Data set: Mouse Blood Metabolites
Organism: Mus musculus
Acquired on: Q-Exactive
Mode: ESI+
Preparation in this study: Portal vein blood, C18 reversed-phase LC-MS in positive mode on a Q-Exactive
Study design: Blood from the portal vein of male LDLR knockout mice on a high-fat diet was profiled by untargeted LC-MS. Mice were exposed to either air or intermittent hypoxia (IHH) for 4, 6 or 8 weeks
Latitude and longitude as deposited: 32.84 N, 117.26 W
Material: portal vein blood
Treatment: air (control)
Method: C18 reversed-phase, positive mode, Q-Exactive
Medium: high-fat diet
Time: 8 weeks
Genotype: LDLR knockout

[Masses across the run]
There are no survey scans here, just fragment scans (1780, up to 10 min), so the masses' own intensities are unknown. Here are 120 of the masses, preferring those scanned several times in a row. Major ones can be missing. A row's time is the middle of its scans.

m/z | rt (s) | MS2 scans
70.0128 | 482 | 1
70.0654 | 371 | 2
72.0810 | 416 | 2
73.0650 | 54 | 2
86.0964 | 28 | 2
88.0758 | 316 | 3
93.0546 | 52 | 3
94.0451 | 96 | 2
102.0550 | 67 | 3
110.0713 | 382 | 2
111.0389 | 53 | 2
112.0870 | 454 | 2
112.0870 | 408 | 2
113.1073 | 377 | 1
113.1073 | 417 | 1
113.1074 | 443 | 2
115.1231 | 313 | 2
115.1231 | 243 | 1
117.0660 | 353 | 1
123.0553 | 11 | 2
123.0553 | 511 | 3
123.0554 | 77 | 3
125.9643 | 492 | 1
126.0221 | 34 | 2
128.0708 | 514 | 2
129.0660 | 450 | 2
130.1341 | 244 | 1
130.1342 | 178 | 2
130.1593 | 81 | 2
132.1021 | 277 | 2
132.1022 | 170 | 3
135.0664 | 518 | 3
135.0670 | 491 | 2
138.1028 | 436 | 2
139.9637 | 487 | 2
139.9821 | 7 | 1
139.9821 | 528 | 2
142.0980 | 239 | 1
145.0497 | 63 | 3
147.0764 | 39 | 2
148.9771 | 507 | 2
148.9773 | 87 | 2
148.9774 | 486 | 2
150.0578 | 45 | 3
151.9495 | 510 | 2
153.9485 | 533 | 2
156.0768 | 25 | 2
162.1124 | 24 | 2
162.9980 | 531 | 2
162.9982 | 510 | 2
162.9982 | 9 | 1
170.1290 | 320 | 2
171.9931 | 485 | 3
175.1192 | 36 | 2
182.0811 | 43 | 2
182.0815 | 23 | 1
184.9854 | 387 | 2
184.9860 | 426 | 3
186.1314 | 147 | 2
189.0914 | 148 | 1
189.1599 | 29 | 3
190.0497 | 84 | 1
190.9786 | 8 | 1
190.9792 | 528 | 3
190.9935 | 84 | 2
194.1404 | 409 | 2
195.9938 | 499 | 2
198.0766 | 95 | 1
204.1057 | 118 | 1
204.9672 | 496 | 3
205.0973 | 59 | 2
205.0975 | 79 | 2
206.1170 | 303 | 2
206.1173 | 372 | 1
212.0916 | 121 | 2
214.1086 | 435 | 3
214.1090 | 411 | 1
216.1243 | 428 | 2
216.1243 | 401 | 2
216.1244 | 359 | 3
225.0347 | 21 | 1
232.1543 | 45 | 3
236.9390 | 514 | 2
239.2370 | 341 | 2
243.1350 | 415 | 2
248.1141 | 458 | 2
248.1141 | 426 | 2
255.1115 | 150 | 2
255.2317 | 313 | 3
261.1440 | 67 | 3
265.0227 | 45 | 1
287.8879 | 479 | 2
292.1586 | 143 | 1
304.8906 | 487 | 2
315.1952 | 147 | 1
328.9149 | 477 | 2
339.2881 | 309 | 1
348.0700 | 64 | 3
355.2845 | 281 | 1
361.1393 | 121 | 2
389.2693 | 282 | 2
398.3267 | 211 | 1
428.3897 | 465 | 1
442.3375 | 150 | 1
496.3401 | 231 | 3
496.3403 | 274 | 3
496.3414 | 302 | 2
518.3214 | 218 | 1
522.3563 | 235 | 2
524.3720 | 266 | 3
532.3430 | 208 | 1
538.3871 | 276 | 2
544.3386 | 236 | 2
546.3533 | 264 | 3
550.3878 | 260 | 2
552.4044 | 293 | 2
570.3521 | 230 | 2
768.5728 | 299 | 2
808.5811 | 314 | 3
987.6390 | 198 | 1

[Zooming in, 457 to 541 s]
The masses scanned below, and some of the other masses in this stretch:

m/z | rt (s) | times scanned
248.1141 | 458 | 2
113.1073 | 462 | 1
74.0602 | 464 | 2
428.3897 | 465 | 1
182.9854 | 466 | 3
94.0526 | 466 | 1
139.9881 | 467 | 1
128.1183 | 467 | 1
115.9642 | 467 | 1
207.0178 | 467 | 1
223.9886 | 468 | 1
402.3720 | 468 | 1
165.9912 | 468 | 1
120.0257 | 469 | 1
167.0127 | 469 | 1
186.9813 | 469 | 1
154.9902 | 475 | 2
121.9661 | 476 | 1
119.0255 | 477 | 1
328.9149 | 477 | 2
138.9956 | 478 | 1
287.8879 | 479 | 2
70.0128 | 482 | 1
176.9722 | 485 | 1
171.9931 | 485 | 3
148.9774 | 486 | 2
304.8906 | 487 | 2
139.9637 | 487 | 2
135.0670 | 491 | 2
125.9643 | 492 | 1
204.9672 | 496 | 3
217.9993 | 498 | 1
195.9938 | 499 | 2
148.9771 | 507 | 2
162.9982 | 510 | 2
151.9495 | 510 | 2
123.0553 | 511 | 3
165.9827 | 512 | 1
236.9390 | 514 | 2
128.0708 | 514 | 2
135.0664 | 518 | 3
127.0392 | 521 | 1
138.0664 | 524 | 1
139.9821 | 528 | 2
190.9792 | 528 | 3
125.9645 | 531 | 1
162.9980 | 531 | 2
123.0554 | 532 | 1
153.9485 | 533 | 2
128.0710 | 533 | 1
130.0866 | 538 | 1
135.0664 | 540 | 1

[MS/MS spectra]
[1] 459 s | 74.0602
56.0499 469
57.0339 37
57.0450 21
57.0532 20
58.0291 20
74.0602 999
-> Ion formula probably C3H8NO+.
Possible structures for C3H7NO [M+H]+ (probability): 15% 2-aminoprop-2-en-1-ol, C=C(N)CO; 11% N-Methylacetamide, CNC(C)=O; 9% Propanamide, CCC(N)=O; 8% 3-aminoprop-2-en-1-ol, NC=CCO; 7% Aminoacetone, CC(=O)CN; 50% not listed
Peak assignments: 56.0499: C3H6N+ (loss of H2O); 57.0339: C3H5O+ (loss of NH3); 58.0291: C2H4NO+ (loss of CH4); 74.0602: C3H8NO+ precursor

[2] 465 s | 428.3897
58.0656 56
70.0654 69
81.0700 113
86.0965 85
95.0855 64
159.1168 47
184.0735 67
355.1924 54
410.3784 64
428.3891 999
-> Ranked ion formulas (unconfirmed): C29H50NO+, score 0.89. Top candidate: [M+H]+ of C29H49NO. Under C29H50NO+: peaks explained: 410.3784 C29H48N+, 159.1168 C12H15+, 95.0855 C7H11+, 86.0965 C5H12N+, 81.0700 C6H9+, 70.0654 C4H8N+, 58.0656 C3H8N+. Neutral losses: H2O to 410.3784.

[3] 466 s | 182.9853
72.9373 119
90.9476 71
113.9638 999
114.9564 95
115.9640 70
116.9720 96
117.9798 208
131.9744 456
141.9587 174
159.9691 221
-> Reads as inorganic or metal-containing ion.

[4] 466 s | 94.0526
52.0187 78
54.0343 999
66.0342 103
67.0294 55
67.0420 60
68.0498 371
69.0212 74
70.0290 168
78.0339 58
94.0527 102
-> By mass alone: 78.0339 C5H4N+, 67.0294 C3H3N2+, 66.0342 C4H4N+, 54.0343 C3H4N+, 52.0187 C3H2N+.

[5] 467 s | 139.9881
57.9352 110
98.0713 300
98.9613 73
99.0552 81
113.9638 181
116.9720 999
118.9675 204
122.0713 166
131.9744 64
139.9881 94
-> Reads as inorganic or metal-containing ion.

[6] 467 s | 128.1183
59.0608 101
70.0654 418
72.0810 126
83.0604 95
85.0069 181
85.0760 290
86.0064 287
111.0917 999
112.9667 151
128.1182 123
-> C6H14N3+; most likely C6H13N3 as [M+H]+. No structure assigned.
Peak assignments: 59.0608: C2H7N2+ (loss of C4H7N); 70.0654: C4H8N+ (loss of C2H6N2); 72.0810: C4H10N+ (loss of C2H4N2); 83.0604: C4H7N2+ (loss of C2H7N); 85.0760: C4H9N2+ (loss of C2H5N); 111.0917: C6H11N2+ (loss of NH3); 128.1182: C6H14N3+ precursor

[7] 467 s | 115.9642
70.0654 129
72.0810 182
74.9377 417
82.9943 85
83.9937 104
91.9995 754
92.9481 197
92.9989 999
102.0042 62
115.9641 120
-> No confident match or formula.

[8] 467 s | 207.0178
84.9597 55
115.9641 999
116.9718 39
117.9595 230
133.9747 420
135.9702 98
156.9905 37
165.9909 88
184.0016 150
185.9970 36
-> Reads as inorganic or metal-containing ion.

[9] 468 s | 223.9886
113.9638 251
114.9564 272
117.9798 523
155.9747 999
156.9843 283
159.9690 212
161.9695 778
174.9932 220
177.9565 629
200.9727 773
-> Reads as inorganic or metal-containing ion.

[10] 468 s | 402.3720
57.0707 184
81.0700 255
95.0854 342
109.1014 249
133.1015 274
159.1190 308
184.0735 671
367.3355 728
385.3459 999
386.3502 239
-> Neutral losses: NH3 to 385.3459, H2O + NH3 to 367.3355. By mass alone: 133.1015 C10H13+, 109.1014 C8H13+, 95.0854 C7H11+, 81.0700 C6H9+, 57.0707 C4H9+.

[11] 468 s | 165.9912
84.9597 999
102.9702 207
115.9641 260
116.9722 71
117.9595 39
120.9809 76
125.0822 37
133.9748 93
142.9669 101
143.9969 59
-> Reads as inorganic or metal-containing ion.

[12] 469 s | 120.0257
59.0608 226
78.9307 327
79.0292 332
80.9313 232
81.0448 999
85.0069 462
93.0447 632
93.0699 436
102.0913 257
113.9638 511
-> No confident match or formula.

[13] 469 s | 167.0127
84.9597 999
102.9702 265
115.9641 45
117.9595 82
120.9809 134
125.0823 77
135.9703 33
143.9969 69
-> Reads as inorganic or metal-containing ion.

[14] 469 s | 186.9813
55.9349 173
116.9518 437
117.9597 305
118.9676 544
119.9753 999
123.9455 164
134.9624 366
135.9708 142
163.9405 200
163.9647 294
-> Reads as inorganic or metal-containing ion.

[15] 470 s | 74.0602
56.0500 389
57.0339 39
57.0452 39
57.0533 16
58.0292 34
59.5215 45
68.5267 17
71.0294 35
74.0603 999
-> C3H8NO+; most likely C3H7NO as [M+H]+. No structure assigned.
Possible structures for C3H7NO [M+H]+ (probability): 42% Aminoacetone, CC(=O)CN; 6% Acetone oxime, CC(C)=NO; 3% N-Methylacetamide, CNC(C)=O; 3% 3-Aminopropanal, NCCC=O; 46% not listed
Peak assignments: 56.0500: C3H6N+ (loss of H2O); 57.0339: C3H5O+ (loss of NH3); 58.0292: C2H4NO+ (loss of CH4); 74.0603: C3H8NO+ precursor

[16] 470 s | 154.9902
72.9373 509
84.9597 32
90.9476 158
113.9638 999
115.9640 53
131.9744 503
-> Reads as inorganic or metal-containing ion.

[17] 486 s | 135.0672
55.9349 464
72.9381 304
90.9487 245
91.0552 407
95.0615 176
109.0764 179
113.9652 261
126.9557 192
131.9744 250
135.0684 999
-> By mass alone: 91.0552 C7H7+. Commonly read as 91.0552 (benzyl or tropylium), though other structures fit.

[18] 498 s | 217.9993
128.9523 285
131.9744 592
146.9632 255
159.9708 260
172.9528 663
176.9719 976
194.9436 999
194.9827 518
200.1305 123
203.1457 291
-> Reads as inorganic or metal-containing ion.

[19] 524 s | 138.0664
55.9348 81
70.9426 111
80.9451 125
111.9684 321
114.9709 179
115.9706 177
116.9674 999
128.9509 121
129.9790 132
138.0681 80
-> Ion formula probably C6H8N3O+. The call may need more than this one scan. Much of the strong signal is not assigned to this ion.

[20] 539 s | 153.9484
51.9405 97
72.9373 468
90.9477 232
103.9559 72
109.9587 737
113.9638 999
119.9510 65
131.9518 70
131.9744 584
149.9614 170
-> Reads as inorganic or metal-containing ion.

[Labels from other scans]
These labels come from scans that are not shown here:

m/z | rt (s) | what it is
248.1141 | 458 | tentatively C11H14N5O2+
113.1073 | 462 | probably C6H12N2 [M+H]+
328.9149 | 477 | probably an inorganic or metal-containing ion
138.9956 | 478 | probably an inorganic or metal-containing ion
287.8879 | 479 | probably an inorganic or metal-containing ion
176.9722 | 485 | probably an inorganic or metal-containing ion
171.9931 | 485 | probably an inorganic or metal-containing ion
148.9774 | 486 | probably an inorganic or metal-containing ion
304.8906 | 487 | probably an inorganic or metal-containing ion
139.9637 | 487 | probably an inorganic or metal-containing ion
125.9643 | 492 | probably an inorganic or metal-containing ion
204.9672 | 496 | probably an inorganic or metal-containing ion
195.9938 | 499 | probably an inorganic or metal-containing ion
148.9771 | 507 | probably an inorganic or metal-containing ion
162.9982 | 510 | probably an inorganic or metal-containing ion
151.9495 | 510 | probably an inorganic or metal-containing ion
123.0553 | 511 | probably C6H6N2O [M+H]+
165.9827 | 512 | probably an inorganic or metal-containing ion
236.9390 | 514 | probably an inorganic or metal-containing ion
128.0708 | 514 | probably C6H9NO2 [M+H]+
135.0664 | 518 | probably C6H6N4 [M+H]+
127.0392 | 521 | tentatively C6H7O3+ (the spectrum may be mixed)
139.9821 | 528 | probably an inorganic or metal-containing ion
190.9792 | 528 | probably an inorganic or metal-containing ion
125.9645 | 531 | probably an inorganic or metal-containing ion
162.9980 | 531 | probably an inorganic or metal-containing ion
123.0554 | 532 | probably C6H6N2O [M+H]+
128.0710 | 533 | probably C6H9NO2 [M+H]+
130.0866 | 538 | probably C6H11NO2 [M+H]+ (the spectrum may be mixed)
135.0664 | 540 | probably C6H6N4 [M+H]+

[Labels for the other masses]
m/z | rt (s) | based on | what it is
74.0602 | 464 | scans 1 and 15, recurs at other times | probably C3H7NO [M+H]+ (perhaps background, or a peak's tail)
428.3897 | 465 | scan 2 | not assigned
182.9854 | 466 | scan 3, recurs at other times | probably an inorganic or metal-containing ion (perhaps background, or a peak's tail)
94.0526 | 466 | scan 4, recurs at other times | not assigned (perhaps background, or a peak's tail)
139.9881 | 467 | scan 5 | probably an inorganic or metal-containing ion
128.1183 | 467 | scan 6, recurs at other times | probably C6H13N3 [M+H]+ (perhaps background, or a peak's tail)
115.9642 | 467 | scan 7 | not assigned
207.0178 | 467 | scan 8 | probably an inorganic or metal-containing ion
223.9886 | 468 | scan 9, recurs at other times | probably an inorganic or metal-containing ion (perhaps background, or a peak's tail)
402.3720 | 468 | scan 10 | not assigned
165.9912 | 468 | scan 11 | probably an inorganic or metal-containing ion
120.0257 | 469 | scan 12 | not assigned
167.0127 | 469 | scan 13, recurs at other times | probably an inorganic or metal-containing ion (perhaps background, or a peak's tail)
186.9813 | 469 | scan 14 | probably an inorganic or metal-containing ion
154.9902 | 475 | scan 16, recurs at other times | probably an inorganic or metal-containing ion (perhaps background, or a peak's tail)
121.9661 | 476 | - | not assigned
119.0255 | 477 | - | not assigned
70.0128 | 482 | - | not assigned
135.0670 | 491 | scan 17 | not assigned
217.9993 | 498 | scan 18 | probably an inorganic or metal-containing ion
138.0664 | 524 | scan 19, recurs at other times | tentatively C6H8N3O+ (the spectrum may be mixed) (perhaps background, or a peak's tail)
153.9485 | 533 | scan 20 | probably an inorganic or metal-containing ion